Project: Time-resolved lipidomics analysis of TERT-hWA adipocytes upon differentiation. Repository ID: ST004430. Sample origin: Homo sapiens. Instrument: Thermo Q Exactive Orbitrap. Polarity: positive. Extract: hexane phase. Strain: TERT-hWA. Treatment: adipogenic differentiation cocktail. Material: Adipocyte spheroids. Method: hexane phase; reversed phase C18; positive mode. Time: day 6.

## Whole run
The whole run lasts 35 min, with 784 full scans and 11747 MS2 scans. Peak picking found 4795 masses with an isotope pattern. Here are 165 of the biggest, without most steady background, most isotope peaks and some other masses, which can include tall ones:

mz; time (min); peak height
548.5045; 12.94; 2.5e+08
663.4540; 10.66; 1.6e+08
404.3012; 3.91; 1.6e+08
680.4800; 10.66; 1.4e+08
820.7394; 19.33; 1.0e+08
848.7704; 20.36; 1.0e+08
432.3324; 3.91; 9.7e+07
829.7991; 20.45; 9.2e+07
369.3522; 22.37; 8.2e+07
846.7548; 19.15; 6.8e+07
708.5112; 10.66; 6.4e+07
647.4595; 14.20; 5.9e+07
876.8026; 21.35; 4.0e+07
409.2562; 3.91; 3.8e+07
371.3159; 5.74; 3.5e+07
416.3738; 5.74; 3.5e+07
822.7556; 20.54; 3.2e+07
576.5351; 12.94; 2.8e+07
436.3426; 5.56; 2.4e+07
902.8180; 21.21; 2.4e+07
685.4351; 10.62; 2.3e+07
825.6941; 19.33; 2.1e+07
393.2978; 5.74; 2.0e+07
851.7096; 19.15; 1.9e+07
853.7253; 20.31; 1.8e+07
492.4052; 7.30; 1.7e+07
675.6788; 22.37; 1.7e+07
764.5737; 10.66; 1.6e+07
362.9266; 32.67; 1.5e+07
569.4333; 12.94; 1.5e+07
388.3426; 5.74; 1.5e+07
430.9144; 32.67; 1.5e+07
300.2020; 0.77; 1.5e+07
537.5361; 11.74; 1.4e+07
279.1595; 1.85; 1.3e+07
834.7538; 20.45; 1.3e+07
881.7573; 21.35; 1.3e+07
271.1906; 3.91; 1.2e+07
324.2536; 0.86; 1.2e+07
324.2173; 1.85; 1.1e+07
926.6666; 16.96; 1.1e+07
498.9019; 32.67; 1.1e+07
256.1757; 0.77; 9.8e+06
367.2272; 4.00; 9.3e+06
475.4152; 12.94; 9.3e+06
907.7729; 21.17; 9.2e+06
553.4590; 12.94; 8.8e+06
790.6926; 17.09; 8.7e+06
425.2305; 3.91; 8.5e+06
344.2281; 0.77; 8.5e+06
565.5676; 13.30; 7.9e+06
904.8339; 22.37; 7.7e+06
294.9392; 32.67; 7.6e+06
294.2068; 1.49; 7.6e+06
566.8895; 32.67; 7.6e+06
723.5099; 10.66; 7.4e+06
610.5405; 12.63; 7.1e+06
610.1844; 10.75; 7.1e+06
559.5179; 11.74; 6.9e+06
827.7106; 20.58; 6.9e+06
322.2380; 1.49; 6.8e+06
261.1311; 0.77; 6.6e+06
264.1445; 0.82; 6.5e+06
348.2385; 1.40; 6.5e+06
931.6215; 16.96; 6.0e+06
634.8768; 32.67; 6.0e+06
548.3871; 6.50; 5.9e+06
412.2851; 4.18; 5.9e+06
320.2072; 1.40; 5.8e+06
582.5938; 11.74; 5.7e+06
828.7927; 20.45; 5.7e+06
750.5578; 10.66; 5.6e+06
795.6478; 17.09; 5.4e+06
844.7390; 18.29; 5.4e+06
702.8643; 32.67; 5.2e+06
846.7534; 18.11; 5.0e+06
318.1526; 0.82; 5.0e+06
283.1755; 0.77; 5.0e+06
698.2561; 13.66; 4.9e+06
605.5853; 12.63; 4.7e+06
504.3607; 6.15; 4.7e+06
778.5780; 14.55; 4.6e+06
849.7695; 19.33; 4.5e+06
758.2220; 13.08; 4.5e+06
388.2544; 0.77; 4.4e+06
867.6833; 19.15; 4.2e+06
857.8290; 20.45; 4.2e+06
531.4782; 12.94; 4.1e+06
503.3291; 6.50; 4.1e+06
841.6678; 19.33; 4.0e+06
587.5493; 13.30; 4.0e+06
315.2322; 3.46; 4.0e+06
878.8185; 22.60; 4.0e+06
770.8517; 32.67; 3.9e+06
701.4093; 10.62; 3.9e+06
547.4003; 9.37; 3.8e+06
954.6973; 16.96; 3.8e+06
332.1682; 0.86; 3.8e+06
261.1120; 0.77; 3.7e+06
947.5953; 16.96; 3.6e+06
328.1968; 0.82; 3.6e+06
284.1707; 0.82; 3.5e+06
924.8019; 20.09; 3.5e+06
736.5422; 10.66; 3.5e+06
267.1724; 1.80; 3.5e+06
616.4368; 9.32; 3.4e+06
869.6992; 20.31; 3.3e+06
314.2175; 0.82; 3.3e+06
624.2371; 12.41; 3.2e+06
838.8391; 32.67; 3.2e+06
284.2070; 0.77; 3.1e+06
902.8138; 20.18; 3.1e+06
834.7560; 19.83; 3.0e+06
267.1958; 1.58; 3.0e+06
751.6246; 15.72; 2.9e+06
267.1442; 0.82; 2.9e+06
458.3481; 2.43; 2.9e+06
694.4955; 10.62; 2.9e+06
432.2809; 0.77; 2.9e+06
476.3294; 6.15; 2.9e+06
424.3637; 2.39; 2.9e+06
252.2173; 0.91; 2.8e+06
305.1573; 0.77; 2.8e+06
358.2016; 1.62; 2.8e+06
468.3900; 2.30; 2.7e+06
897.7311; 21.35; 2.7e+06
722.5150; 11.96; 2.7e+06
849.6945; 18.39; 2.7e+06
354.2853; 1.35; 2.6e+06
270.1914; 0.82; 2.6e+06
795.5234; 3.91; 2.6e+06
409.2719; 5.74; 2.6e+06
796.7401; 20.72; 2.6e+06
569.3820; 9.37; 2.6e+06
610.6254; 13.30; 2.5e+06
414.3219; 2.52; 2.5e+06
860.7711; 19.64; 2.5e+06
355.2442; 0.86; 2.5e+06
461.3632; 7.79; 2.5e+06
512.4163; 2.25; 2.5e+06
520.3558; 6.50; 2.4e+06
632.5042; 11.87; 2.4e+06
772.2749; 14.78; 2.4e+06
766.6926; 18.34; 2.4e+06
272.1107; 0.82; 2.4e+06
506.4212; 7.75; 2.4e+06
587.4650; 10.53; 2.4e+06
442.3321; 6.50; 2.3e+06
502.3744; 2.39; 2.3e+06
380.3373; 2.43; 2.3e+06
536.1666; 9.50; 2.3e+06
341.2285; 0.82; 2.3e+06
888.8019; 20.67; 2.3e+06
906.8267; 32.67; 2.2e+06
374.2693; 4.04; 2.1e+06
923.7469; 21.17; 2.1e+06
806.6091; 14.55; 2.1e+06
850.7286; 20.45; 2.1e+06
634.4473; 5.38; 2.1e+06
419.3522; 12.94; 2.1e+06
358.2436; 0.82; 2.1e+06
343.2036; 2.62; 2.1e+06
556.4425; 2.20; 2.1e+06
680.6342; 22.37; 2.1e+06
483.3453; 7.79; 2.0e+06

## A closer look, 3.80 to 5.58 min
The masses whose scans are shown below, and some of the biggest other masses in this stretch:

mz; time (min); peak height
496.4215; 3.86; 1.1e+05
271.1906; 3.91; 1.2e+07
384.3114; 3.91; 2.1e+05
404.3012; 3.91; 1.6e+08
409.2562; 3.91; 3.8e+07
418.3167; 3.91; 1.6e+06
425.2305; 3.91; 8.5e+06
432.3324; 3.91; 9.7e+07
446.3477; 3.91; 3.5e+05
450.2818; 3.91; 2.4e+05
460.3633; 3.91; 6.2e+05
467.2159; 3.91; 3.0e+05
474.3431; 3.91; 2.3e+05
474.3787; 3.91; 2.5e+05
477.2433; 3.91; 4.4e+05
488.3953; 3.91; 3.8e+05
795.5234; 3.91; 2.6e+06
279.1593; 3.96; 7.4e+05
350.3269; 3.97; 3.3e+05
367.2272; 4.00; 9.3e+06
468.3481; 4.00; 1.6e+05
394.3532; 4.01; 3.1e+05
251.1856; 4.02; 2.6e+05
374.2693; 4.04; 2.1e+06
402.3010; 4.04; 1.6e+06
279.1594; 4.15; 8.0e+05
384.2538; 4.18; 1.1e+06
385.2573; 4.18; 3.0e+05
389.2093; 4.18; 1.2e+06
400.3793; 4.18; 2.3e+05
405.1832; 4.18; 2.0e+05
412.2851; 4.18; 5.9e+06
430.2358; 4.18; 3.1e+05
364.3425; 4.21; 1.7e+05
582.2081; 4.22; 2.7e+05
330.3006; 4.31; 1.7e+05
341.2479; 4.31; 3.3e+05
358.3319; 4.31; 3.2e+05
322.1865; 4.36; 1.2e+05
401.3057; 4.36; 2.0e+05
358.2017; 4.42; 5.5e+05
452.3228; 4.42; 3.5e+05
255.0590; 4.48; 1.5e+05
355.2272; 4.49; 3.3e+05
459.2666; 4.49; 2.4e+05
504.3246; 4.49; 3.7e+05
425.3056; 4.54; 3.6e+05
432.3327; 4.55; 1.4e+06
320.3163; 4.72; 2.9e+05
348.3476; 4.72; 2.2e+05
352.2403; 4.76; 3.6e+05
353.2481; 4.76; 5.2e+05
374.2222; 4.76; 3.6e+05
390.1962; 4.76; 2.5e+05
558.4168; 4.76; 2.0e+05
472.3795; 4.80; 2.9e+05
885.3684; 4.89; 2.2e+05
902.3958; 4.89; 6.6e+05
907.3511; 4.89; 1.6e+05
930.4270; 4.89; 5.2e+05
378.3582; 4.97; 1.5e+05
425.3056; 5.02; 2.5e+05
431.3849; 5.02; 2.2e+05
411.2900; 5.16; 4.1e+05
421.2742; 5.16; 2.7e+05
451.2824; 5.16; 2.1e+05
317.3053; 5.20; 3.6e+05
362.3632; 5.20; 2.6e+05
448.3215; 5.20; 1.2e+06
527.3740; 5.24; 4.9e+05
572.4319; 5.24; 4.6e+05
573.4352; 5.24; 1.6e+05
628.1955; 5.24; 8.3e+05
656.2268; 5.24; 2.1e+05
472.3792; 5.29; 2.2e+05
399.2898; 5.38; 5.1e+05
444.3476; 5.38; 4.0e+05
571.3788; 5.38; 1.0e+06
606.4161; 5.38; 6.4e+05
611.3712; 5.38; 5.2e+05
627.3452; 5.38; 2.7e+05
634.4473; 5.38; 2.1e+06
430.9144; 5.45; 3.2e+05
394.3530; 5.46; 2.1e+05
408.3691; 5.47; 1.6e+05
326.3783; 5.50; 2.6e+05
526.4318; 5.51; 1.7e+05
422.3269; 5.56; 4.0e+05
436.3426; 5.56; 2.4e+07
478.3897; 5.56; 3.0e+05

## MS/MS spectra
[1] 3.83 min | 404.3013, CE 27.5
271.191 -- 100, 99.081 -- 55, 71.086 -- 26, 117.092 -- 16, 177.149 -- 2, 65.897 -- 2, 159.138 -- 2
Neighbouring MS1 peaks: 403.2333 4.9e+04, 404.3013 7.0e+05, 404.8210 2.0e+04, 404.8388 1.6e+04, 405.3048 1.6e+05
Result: Ion formula C21H42NO6+; adduct and structure open.
Assigned peaks: m/z 71.086 C5H11+; m/z 99.081 C6H11O+; m/z 117.092 C6H13O2+; m/z 271.191 C15H27O4+

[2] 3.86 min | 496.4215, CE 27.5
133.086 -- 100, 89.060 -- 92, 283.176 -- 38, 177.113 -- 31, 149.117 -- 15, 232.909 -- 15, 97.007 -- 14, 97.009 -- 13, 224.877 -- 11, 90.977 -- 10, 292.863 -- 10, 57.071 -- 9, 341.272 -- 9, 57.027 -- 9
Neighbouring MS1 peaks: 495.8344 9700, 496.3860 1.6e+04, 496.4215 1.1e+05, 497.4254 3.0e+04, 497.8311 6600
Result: Likely formula C26H54O7 ([M+NH4]+, ion C26H58NO7+).
Assigned peaks: m/z 57.071 C4H9+; m/z 149.117 C7H17O3+; m/z 283.176 C12H27O7+

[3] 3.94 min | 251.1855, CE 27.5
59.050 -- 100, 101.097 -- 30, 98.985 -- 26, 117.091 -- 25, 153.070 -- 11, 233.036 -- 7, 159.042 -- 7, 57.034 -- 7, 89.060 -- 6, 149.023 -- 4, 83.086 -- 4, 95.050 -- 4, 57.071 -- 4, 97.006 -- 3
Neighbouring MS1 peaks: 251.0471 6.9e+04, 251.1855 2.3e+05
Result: Likely formula C12H26O5 ([M+H]+, ion C12H27O5+).
Ranked candidates for C12H26O5 [M+H]+: 31% Tetrapropylene glycol, CC(O)COC(C)COC(C)COC(C)CO; 6% 1-[2-[2-(2-hydroxypropoxy)propoxy]propoxy]propan-2-ol, CC(O)COCC(C)OCC(C)OCC(C)O; 5% 3-[3-[3-(3-hydroxypropoxy)propoxy]propoxy]propan-1-ol, OCCCOCCCOCCCOCCCO; 3% CC(O)COC(C)COCC(C)OCC(C)O; 55% something else
Assigned peaks: m/z 57.034 C3H5O+; m/z 59.050 C3H7O+; m/z 89.060 C4H9O2+; m/z 101.097 C6H13O+; m/z 117.091 C6H13O2+

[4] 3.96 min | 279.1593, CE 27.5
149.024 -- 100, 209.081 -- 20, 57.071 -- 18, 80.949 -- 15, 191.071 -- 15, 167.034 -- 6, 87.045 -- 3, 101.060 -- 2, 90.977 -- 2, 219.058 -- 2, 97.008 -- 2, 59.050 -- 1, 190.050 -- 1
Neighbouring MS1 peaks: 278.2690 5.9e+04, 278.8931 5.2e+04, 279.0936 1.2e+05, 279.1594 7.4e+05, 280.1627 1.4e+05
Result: Likely formula C16H22O4 ([M+H]+, ion C16H23O4+). Likely class: Benzene and substituted derivatives.
Ranked candidates for C16H22O4 [M+H]+: 6% 2-O-pentan-2-yl 1-O-propyl benzene-1,2-dicarboxylate, CCCOC(=O)c1ccccc1C(=O)OC(C)CCC; 4% Dibutyl phthalate, CCCCOC(=O)c1ccccc1C(=O)OCCCC; 3% Diisobutyl phthalate, CC(C)COC(=O)c1ccccc1C(=O)OCC(C)C; 87% something else
Assigned peaks: m/z 57.071 C4H9+; m/z 149.024 C8H5O3+; m/z 167.034 C8H7O4+; m/z 191.071 C11H11O3+ (loss of C5H12O); m/z 209.081 C11H13O4+ (loss of C5H10)

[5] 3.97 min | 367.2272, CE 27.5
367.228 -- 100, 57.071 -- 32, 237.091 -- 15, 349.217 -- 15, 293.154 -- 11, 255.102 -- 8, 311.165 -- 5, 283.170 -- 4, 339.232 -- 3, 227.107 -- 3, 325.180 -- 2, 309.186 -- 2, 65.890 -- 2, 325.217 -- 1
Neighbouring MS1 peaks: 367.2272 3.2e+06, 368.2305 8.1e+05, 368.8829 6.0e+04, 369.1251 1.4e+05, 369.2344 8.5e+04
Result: Ion formula C24H31O3+; adduct and structure open.
Assigned peaks: m/z 57.071 C4H9+; m/z 227.107 C15H15O2+; m/z 237.091 C16H13O2+; m/z 255.102 C16H15O3+; m/z 283.170 C19H23O2+ (loss of C5H8O); m/z 293.154 C20H21O2+ (loss of C4H10O); m/z 309.186 C21H25O2+ (loss of C3H6O); m/z 311.165 C20H23O3+ (loss of C4H8); m/z 325.180 C21H25O3+ (loss of C3H6); m/z 339.232 C23H31O2+ (loss of CO); m/z 349.217 C24H29O2+ (loss of H2O); m/z 367.228 C24H31O3+ precursor

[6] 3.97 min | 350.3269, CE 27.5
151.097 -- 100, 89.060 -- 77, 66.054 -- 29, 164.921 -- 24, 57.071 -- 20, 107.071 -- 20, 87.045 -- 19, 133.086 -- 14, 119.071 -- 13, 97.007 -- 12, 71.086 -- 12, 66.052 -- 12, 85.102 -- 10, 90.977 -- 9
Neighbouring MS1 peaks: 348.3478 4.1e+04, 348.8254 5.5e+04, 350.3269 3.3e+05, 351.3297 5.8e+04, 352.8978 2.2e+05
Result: Likely formula C19H40O4 ([M+NH4]+, ion C19H44NO4+). Likely class: Organooxygen compounds.
Ranked candidates for C19H40O4 [M+NH4]+: 49% 2-[2-(2-tridecoxyethoxy)ethoxy]ethanol, CCCCCCCCCCCCCOCCOCCOCCO; 5% 2-[2-(2-tridecan-2-yloxyethoxy)ethoxy]ethanol, CCCCCCCCCCCC(C)OCCOCCOCCO; 46% something else
Assigned peaks: m/z 57.071 C4H9+; m/z 71.086 C5H11+; m/z 85.102 C6H13+; m/z 87.045 C4H7O2+; m/z 107.071 C4H11O3+; m/z 119.071 C5H11O3+; m/z 151.097 C6H15O4+

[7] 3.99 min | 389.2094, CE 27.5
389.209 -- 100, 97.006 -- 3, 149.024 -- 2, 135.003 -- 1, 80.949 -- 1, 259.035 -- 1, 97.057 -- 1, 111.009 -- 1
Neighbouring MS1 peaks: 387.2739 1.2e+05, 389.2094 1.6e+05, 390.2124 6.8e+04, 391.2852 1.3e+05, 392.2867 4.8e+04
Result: Likely formula C24H30O3 ([M+Na]+, ion C24H30NaO3+). This ion alone may not settle the call.
Assigned peaks: m/z 111.009 C5H3O3+; m/z 149.024 C8H5O3+; m/z 389.209 C24H30NaO3+ precursor

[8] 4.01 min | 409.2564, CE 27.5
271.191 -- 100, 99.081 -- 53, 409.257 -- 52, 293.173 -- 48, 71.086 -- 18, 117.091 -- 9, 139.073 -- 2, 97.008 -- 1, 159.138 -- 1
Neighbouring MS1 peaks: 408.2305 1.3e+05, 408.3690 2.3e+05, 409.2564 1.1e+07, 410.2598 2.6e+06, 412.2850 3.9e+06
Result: Comes out with scan 1, and the two masses fit one molecule, C21H38O6, as [M+NH4]+ there and [M+Na]+ here. [M+Na]+ of C21H38O6, probably Tricaproin (C6:0), CCCCCC(=O)OCC(COC(=O)CCCCC)OC(=O)CCCCC. Likely class: Glycerolipids.
Ranked candidates for C21H38O6 [M+Na]+: 71% Tricaproin (C6:0), CCCCCC(=O)OCC(COC(=O)CCCCC)OC(=O)CCCCC; 4% 2,3-bis(2-methylpentanoyloxy)propyl 2-methylpentanoate, CCCC(C)C(=O)OCC(COC(=O)C(C)CCC)OC(=O)C(C)CCC; 4% 2,3-bis(2-ethylbutanoyloxy)propyl 2-ethylbutanoate, CCC(CC)C(=O)OCC(COC(=O)C(CC)CC)OC(=O)C(CC)CC; 21% something else
Assigned peaks: m/z 71.086 C5H11+ (piece *CCCCC); m/z 99.081 C6H11O+ (piece *C(=O)CCCCC); m/z 117.091 C6H13O2+ (piece *OC(=O)CCCCC); m/z 271.191 C15H27O4+; m/z 293.173 C15H26NaO4+; m/z 409.257 C21H38NaO6+ precursor

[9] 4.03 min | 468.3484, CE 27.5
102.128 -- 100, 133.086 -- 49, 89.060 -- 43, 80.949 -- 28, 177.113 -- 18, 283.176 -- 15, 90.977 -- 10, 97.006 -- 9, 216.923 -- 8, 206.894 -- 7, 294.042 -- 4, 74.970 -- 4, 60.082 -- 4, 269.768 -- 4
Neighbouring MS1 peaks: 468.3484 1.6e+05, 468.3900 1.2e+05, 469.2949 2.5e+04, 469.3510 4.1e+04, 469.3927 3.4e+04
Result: Fragments with one fitting formula: 133.086 C6H13O3+, 102.128 C6H16N+, 89.060 C4H9O2+. Often a marker: 133.086 (polyethylene glycol unit), 89.060 (polyethylene glycol unit); isomers are possible. Formula: undetermined. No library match.

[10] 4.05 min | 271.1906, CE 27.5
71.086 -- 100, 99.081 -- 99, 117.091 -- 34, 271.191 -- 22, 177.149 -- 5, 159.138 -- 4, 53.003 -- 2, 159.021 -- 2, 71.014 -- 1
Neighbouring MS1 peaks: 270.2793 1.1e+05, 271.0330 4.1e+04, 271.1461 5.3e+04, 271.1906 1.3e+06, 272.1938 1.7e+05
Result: Comes out with scan 8, whose fragments include this mass, so it may be a piece broken off in the ion source. Without that clue: Ion formula C15H27O4+; adduct and structure open.
Assigned peaks: m/z 71.086 C5H11+; m/z 99.081 C6H11O+; m/z 117.091 C6H13O2+; m/z 177.149 C9H21O3+ (loss of C6H6O); m/z 271.191 C15H27O4+ precursor

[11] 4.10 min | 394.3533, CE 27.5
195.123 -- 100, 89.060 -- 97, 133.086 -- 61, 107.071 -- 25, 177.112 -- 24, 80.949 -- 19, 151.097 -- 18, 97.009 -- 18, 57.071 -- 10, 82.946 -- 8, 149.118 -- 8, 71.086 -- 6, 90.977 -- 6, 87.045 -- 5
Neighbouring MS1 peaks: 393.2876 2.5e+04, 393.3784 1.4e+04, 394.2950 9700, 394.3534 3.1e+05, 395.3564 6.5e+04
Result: Likely formula C21H44O5 ([M+NH4]+, ion C21H48NO5+).
Ranked candidates for C21H44O5 [M+NH4]+: 13% 2-[2-[2-(2-tridecoxyethoxy)ethoxy]ethoxy]ethanol, CCCCCCCCCCCCCOCCOCCOCCOCCO; 6% 2-[2-[2-(2-tridecan-7-yloxyethoxy)ethoxy]ethoxy]ethanol, CCCCCCC(CCCCCC)OCCOCCOCCOCCO; 4% CCCCCCCCCCCC(C)OCCOCCOCCOCCO (in silico); 77% something else
Assigned peaks: m/z 57.071 C4H9+; m/z 71.086 C5H11+; m/z 87.045 C4H7O2+; m/z 107.071 C4H11O3+; m/z 149.118 C7H17O3+; m/z 151.097 C6H15O4+; m/z 195.123 C8H19O5+

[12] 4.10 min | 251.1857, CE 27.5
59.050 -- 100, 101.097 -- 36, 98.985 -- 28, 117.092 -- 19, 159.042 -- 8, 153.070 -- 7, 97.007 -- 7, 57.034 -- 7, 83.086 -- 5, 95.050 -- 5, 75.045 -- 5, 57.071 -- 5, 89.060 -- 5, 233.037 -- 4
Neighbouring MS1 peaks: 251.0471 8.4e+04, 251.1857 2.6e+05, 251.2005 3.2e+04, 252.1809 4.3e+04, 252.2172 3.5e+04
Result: Likely formula C12H26O5 ([M+H]+, ion C12H27O5+).
Ranked candidates for C12H26O5 [M+H]+: 31% Tetrapropylene glycol, CC(O)COC(C)COC(C)COC(C)CO; 6% 1-[2-[2-(2-hydroxypropoxy)propoxy]propoxy]propan-2-ol, CC(O)COCC(C)OCC(C)OCC(C)O; 5% 3-[3-[3-(3-hydroxypropoxy)propoxy]propoxy]propan-1-ol, OCCCOCCCOCCCOCCCO; 3% CC(O)COC(C)COCC(C)OCC(C)O; 55% something else
Assigned peaks: m/z 57.034 C3H5O+; m/z 57.071 C4H9+; m/z 59.050 C3H7O+; m/z 75.045 C3H7O2+; m/z 83.086 C6H11+; m/z 89.060 C4H9O2+; m/z 95.050 C6H7O+; m/z 101.097 C6H13O+; m/z 117.092 C6H13O2+

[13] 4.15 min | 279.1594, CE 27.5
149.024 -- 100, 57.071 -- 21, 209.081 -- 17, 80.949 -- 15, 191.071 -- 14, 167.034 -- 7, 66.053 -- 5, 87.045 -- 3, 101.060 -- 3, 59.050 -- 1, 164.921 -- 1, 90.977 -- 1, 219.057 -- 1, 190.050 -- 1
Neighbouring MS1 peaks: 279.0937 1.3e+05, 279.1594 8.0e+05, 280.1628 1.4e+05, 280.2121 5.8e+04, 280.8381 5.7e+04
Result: Likely formula C16H22O4 ([M+H]+, ion C16H23O4+). Likely class: Benzene and substituted derivatives.
Ranked candidates for C16H22O4 [M+H]+: 6% 2-O-pentan-2-yl 1-O-propyl benzene-1,2-dicarboxylate, CCCOC(=O)c1ccccc1C(=O)OC(C)CCC; 4% Dibutyl phthalate, CCCCOC(=O)c1ccccc1C(=O)OCCCC; 3% Diisobutyl phthalate, CC(C)COC(=O)c1ccccc1C(=O)OCC(C)C; 87% something else
Assigned peaks: m/z 57.071 C4H9+; m/z 149.024 C8H5O3+; m/z 167.034 C8H7O4+; m/z 191.071 C11H11O3+ (loss of C5H12O); m/z 209.081 C11H13O4+ (loss of C5H10)

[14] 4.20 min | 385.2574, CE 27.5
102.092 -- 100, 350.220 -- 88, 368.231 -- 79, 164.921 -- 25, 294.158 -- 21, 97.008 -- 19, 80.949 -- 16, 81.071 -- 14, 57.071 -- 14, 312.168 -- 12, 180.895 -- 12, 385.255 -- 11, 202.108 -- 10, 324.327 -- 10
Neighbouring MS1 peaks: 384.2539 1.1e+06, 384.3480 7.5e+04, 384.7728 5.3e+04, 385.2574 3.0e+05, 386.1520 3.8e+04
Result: Tentative composition C24H34NO3+. The selected precursor is its M+1 isotope peak.

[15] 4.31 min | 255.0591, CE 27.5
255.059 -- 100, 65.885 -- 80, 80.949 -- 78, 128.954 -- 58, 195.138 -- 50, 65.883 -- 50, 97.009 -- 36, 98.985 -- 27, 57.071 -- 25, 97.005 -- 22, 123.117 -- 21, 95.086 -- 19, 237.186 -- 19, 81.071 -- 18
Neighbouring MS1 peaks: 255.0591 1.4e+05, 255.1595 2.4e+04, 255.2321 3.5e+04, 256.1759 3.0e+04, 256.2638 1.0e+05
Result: Formula: undetermined. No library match.

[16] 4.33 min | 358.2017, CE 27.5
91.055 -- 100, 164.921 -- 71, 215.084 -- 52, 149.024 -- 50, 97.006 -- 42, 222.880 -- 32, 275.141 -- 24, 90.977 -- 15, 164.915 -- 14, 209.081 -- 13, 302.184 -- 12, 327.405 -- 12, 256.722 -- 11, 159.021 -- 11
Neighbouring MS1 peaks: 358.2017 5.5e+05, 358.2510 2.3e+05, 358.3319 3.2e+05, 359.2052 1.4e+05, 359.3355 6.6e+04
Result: Tentative composition C21H28NO4+. This scan alone may not settle the call. Much of the strong signal is not assigned to this ion. The spectrum may be mixed.

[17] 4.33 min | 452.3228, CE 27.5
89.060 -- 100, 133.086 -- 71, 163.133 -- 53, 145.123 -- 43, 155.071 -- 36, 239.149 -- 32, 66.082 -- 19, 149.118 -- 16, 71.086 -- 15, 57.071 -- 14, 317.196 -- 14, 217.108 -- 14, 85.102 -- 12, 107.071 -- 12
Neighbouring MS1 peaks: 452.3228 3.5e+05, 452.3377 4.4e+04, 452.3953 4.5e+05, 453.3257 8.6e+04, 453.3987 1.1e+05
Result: [M+NH4]+ of C22H42O8, probably Bis[2-(2-butoxyethoxy)ethyl] hexandioate, CCCCOCCOCCOC(=O)CCCCC(=O)OCCOCCOCCCC. The spectrum may be mixed.
Ranked candidates for C22H42O8 [M+NH4]+: 71% Bis[2-(2-butoxyethoxy)ethyl] hexandioate, CCCCOCCOCCOC(=O)CCCCC(=O)OCCOCCOCCCC; 29% something else
Assigned peaks: m/z 57.071 C4H9+ (piece *CCCC); m/z 71.086 C5H11+; m/z 85.102 C6H13+; m/z 89.060 C4H9O2+; m/z 107.071 C4H11O3+; m/z 133.086 C6H13O3+; m/z 145.123 C8H17O2+ (piece *CCOCCOCCCC); m/z 149.118 C7H17O3+; m/z 155.071 C8H11O3+; m/z 163.133 C8H19O3+ (piece *OCCOCCOCCCC); m/z 217.108 C10H17O5+; m/z 239.149 C10H23O6+

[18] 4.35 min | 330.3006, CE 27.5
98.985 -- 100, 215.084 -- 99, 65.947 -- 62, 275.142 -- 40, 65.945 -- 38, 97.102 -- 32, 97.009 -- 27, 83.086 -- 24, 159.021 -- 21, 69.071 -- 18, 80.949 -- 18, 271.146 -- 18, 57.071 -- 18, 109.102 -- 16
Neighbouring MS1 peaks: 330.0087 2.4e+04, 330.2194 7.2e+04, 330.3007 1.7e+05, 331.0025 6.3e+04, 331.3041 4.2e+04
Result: Likely formula C19H36O3 ([M+NH4]+, ion C19H40NO3+). Much of the strong signal is not assigned to this ion. The spectrum may be mixed.

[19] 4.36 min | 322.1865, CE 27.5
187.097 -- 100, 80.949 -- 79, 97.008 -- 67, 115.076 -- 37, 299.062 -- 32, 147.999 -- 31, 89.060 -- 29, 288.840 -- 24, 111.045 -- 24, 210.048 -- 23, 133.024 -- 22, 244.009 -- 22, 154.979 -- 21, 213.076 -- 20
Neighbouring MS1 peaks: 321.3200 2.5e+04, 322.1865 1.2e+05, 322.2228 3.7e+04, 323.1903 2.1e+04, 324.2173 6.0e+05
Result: Fragments with one fitting formula: 115.076 C6H11O2+, 111.045 C6H7O2+, 89.060 C4H9O2+. Often a marker: 89.060 (polyethylene glycol unit); isomers are possible. Formula: undetermined. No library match.

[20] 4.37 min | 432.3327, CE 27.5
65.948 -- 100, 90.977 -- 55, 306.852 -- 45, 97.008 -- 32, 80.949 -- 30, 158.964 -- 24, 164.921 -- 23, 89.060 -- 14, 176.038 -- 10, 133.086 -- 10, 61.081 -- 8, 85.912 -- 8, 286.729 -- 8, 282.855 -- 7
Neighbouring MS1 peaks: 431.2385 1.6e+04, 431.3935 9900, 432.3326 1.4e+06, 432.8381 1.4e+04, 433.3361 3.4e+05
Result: Fragments with one fitting formula: 133.086 C6H13O3+, 89.060 C4H9O2+. Formula: undetermined. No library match.

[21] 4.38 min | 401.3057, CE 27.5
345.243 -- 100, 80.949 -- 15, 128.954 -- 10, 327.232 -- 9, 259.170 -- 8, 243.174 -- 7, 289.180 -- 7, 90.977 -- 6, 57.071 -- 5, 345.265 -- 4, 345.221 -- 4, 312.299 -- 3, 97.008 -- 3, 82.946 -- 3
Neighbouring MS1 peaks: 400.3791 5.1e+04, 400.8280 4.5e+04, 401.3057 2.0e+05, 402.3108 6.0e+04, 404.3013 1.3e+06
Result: Tentative composition C26H41O3+.
Assigned peaks: m/z 57.071 C4H9+; m/z 259.170 C17H23O2+; m/z 289.180 C18H25O3+; m/z 345.243 C22H33O3+ (loss of C4H8)

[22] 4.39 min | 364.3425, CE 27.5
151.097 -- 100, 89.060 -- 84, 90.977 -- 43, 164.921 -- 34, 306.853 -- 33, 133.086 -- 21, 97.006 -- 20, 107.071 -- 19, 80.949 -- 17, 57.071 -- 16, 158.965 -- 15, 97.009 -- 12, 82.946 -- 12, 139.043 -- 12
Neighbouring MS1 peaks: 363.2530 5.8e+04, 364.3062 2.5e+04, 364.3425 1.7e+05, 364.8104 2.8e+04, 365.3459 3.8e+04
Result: Tentatively 2-[2-(2-tetradecoxyethoxy)ethoxy]ethanol, CCCCCCCCCCCCCCOCCOCCOCCO or a related isomer (C20H42O4, [M+NH4]+).
Assigned peaks: m/z 57.071 C4H9+; m/z 107.071 C4H11O3+; m/z 151.097 C6H15O4+

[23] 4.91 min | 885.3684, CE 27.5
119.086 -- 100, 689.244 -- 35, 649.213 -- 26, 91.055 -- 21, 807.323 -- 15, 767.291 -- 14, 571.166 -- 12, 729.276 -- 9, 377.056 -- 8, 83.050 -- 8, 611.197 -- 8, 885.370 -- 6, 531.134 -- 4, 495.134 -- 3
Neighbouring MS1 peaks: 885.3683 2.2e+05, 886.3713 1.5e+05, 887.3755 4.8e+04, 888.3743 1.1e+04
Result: [M+H]+ of C53H58O8P2; best candidate, uncertain: CC(C)(c1ccccc1)c1ccc(OP2(=O)OCC3(CO2)COP(=O)(Oc2ccc(C(C)(C)c4ccccc4)cc2C(C)(C)c2ccccc2)OC3)c(C(C)(C)c2ccccc2)c1.
Ranked candidates for C53H58O8P2 [M+H]+: 57% CC(C)(c1ccccc1)c1ccc(OP2(=O)OCC3(CO2)COP(=O)(Oc2ccc(C(C)(C)c4ccccc4)cc2C(C)(C)c2ccccc2)OC3)c(C(C)(C)c2ccccc2)c1; 43% something else
Assigned peaks: m/z 83.050 C5H7O+; m/z 91.055 C7H7+; m/z 119.086 C9H11+; m/z 377.056 C14H19O8P2+; m/z 531.134 C26H29O8P2+; m/z 571.166 C29H33O8P2+; m/z 611.197 C32H37O8P2+; m/z 649.213 C35H39O8P2+; m/z 689.244 C38H43O8P2+; m/z 729.276 C41H47O8P2+; m/z 767.291 C44H49O8P2+; m/z 807.323 C47H53O8P2+ (loss of C6H6); m/z 885.370 C53H59O8P2+ precursor

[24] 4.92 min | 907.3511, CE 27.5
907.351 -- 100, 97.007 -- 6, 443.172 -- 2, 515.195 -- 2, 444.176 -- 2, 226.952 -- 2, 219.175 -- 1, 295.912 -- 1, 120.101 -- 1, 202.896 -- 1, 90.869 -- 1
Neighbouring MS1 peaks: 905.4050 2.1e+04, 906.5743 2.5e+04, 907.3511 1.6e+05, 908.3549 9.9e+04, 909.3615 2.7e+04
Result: Comes out with scan 23, and together they fit one molecule, C53H58O8P2, as [M+H]+ there and [M+Na]+ here. The ion is then C53H58NaO8P2+.

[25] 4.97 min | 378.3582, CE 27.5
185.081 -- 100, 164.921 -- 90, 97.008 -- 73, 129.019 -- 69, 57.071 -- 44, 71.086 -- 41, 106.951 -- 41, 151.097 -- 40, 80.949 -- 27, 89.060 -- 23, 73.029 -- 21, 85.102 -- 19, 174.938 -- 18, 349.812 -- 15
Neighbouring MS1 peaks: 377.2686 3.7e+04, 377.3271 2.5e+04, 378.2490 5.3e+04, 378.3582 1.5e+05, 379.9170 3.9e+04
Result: Tentative composition C21H48NO4+.

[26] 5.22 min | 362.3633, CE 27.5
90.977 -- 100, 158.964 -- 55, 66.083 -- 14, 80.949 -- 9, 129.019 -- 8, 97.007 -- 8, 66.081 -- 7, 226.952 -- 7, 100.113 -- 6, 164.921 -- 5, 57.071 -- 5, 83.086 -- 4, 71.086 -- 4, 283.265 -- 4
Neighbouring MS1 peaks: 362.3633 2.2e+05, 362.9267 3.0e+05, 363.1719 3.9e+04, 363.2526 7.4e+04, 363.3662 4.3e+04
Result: Fragments with one fitting formula: 129.019 C5H5O4+, 100.113 C6H14N+. Formula: undetermined. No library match.

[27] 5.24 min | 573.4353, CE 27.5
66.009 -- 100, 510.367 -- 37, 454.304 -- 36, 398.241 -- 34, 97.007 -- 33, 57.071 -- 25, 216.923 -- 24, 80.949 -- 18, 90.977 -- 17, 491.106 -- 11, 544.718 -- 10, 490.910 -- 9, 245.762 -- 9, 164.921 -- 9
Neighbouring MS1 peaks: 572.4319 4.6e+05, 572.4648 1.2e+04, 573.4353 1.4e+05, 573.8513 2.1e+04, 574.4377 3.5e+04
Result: Ion formula C35H58NO5+; adduct and structure open. The selected precursor is its M+1 isotope peak.

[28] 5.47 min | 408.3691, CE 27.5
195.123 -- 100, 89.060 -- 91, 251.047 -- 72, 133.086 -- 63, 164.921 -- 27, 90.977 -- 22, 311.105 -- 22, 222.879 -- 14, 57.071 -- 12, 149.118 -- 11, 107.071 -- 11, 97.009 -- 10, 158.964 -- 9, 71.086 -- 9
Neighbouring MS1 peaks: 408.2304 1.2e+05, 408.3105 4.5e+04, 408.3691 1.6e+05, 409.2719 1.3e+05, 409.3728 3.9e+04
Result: Tentative composition C22H50NO5+. The spectrum may be mixed.
Ranked candidates for C22H46O5 [M+NH4]+: 39% 2-[2-[2-(2-tetradecoxyethoxy)ethoxy]ethoxy]ethanol, CCCCCCCCCCCCCCOCCOCCOCCOCCO; 3% CCCCCCCCCCCCC(C)OCCOCCOCCOCCO (in silico); 58% something else
Assigned peaks: m/z 57.071 C4H9+; m/z 71.086 C5H11+; m/z 107.071 C4H11O3+; m/z 149.118 C7H17O3+; m/z 195.123 C8H19O5+

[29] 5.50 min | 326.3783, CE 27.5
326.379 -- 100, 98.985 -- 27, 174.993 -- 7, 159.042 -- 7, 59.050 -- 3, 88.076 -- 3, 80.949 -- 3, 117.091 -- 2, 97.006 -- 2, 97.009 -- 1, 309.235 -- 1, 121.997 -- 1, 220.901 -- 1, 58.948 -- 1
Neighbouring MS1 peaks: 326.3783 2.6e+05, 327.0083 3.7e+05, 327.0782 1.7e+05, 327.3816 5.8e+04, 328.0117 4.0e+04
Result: Fragments with one fitting formula: 117.091 C6H13O2+, 88.076 C4H10NO+. Formula: undetermined. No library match.

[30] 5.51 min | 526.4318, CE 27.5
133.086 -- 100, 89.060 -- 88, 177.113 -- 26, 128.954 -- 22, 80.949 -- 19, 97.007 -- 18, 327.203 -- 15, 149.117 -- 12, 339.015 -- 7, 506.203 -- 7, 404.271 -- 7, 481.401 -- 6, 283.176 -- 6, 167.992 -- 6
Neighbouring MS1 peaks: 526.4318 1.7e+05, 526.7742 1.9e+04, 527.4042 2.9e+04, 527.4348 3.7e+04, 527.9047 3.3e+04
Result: Likely formula C27H56O8 ([M+NH4]+, ion C27H60NO8+). This scan alone may not settle the call.
Ranked candidates for C27H56O8 [M+NH4]+: 32% CCCCCCCCCCCCCOCCOCCOCCOCCOCCOCCOCCO; 5% CC(C)CCCCCCCCCCOCCOCCOCCOCCOCCOCCOCCO; 63% something else
Assigned peaks: m/z 149.117 C7H17O3+; m/z 283.176 C12H27O7+; m/z 327.203 C14H31O8+

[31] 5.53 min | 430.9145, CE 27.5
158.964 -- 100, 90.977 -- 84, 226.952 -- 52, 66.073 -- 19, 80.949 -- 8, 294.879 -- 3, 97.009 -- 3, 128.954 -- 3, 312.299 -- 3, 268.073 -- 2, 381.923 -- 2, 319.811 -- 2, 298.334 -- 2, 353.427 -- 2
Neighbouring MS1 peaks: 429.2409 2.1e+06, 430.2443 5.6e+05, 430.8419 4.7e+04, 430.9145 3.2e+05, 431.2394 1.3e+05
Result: Likely salt cluster ion.

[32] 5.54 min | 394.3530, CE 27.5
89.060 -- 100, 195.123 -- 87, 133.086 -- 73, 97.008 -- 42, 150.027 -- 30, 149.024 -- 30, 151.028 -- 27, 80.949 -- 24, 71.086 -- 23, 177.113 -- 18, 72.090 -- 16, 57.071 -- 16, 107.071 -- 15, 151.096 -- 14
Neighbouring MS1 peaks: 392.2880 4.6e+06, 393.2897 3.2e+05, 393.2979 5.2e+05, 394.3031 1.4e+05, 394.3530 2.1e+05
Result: Likely formula C21H44O5 ([M+NH4]+, ion C21H48NO5+). This scan alone may not settle the call.
Ranked candidates for C21H44O5 [M+NH4]+: 18% 2-[2-[2-(2-tridecoxyethoxy)ethoxy]ethoxy]ethanol, CCCCCCCCCCCCCOCCOCCOCCOCCO; 3% CCCCCCCCCCCC(C)OCCOCCOCCOCCO (in silico); 79% something else
Assigned peaks: m/z 57.071 C4H9+; m/z 71.086 C5H11+; m/z 107.071 C4H11O3+; m/z 151.096 C6H15O4+; m/z 195.123 C8H19O5+

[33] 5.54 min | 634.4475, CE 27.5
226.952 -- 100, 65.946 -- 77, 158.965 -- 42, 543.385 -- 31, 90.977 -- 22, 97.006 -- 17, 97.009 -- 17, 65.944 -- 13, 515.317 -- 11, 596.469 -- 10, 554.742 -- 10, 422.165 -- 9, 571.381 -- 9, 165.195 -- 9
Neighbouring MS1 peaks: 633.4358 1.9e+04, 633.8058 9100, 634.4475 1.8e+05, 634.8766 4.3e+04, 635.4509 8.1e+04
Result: Losses from the precursor: C3H9NO2 to 543.385. Formula: undetermined. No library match.

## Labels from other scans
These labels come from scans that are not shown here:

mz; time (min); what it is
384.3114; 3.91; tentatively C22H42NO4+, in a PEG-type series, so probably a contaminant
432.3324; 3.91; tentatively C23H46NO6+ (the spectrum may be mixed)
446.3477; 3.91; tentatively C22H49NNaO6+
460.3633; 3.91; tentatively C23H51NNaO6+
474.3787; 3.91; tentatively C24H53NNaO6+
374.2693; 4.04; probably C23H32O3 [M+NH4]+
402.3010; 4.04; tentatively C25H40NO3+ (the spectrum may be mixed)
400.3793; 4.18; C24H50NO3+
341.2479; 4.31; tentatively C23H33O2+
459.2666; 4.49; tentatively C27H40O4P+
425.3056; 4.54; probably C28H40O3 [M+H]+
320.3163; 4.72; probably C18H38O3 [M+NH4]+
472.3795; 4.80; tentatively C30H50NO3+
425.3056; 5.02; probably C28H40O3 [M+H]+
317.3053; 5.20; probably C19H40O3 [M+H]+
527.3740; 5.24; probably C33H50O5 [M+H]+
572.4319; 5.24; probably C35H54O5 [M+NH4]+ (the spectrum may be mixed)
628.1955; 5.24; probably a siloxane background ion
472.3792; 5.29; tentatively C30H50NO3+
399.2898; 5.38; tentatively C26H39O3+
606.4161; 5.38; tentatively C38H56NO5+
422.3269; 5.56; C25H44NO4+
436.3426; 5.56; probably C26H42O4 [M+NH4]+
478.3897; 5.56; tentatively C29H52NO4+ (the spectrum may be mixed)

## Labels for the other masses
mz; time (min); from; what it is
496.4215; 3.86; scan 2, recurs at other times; probably C26H54O7 [M+NH4]+ (perhaps background, or a peak's tail)
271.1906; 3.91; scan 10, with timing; C15H27O4+, probably an in-source fragment of the molecule that gives 409.2562 (likely Tricaproin (C6:0)), often an added standard
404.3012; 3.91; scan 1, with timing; probably [M+NH4]+ of the molecule that gives 409.2562 (likely Tricaproin (C6:0)), often an added standard
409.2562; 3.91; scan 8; likely Tricaproin (C6:0), C21H38O6 [M+Na]+, often an added standard
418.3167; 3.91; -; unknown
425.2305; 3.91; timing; probably [M+K]+ of the molecule that gives 409.2562 (likely Tricaproin (C6:0)), often an added standard
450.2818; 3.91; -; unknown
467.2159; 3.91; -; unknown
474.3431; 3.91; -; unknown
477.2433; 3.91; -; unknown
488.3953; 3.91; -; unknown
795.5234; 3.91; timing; probably [2M+Na]+ of the molecule that gives 409.2562 (likely Tricaproin (C6:0)), often an added standard
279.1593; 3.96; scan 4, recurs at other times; probably C16H22O4 [M+H]+ (perhaps background, or a peak's tail)
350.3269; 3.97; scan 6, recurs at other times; probably C19H40O4 [M+NH4]+ (perhaps background, or a peak's tail)
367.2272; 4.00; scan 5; C24H31O3+
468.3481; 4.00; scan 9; unknown
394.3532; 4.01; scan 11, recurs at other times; probably C21H44O5 [M+NH4]+ (perhaps background, or a peak's tail)
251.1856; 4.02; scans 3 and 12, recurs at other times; probably C12H26O5 [M+H]+ (perhaps background, or a peak's tail)
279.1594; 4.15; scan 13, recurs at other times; probably C16H22O4 [M+H]+ (perhaps background, or a peak's tail)
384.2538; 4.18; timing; probably [M+NH4]+ of the molecule that gives 389.2093 (C24H30O3)
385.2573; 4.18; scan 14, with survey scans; probably an isotope peak of 384.2538
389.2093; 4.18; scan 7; probably C24H30O3 [M+Na]+
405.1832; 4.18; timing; probably [M+K]+ of the molecule that gives 389.2093 (C24H30O3)
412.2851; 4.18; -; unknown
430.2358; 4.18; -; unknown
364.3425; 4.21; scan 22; tentatively 2-[2-(2-tetradecoxyethoxy)ethoxy]ethanol or an isomer, C20H42O4 [M+NH4]+, usually a lab contaminant
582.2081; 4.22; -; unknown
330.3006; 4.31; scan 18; probably C19H36O3 [M+NH4]+ (the spectrum may be mixed)
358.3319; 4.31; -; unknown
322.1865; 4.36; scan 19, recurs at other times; unknown (perhaps background, or a peak's tail)
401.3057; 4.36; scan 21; tentatively C26H41O3+
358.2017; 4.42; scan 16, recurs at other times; tentatively C21H28NO4+ (the spectrum may be mixed) (perhaps background, or a peak's tail)
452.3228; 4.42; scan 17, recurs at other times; likely Bis[2-(2-butoxyethoxy)ethyl] hexandioate, C22H42O8 [M+NH4]+ (the spectrum may be mixed), usually a lab contaminant (perhaps background, or a peak's tail)
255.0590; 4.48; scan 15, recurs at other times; unknown (perhaps background, or a peak's tail)
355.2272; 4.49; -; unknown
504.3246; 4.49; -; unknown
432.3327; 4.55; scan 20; unknown
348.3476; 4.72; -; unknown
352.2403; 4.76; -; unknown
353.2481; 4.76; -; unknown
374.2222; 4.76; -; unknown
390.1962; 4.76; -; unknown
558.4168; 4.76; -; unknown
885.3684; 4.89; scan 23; tentatively CC(C)(c1ccccc1)c1ccc(OP2(=O)OCC3(CO2)COP(=O)(Oc2ccc(C(C)(C)c4ccccc4)cc2C(C)(C)c2ccccc2)OC3)c(C(C)(C)c2ccccc2)c1, C53H58O8P2 [M+H]+, usually a lab contaminant
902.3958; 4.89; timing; probably [M+NH4]+ of the molecule that gives 885.3684 (C53H58O8P2), usually a lab contaminant
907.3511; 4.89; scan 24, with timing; probably [M+Na]+ of the molecule that gives 885.3684 (C53H58O8P2), usually a lab contaminant
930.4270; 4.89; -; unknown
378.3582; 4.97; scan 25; tentatively C21H48NO4+
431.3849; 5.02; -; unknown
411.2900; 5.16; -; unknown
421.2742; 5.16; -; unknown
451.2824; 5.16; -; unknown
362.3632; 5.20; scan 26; unknown
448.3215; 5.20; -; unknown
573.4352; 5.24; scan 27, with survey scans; probably an isotope peak of 572.4319
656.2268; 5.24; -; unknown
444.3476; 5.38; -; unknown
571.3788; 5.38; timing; probably [M+H-H2O]+ of the molecule that gives 606.4161 (tentatively C38H52O5)
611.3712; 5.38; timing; probably [M+Na]+ of the molecule that gives 606.4161 (tentatively C38H52O5)
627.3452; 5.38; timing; probably [M+K]+ of the molecule that gives 606.4161 (tentatively C38H52O5)
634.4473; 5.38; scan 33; unknown
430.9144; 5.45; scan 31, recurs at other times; probably a salt cluster ion (perhaps background, or a peak's tail)
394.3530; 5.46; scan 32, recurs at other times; probably C21H44O5 [M+NH4]+ (perhaps background, or a peak's tail)
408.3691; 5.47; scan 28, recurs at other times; tentatively C22H50NO5+ (the spectrum may be mixed) (perhaps background, or a peak's tail)
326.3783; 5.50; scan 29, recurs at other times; unknown (perhaps background, or a peak's tail)
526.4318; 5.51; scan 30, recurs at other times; probably C27H56O8 [M+NH4]+ (perhaps background, or a peak's tail)

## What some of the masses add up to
- At 3.91 min, 5 masses probably come from one molecule, likely Tricaproin (C6:0) (C21H38O6), often an added standard: 409.2562 [M+Na]+, 404.3012 [M+NH4]+, 425.2305 [M+K]+, 795.5234 [2M+Na]+ and 271.1906 fragment.
- At 4.18 min, 3 masses probably come from one molecule, C24H30O3: 389.2093 [M+Na]+, 384.2538 [M+NH4]+ and 405.1832 [M+K]+.
- At 4.89 min, 3 masses probably come from one molecule, tentatively CC(C)(c1ccccc1)c1ccc(OP2(=O)OCC3(CO2)COP(=O)(Oc2ccc(C(C)(C)c4ccccc4)cc2C(C)(C)c2ccccc2)OC3)c(C(C)(C)c2ccccc2)c1 (C53H58O8P2), usually a lab contaminant: 885.3684 [M+H]+, 907.3511 [M+Na]+ and 902.3958 [M+NH4]+.
- At 5.38 min, 4 masses probably come from one molecule, C38H52O5: 606.4161 [M+NH4]+, 611.3712 [M+Na]+, 627.3452 [M+K]+ and 571.3788 [M+H-H2O]+.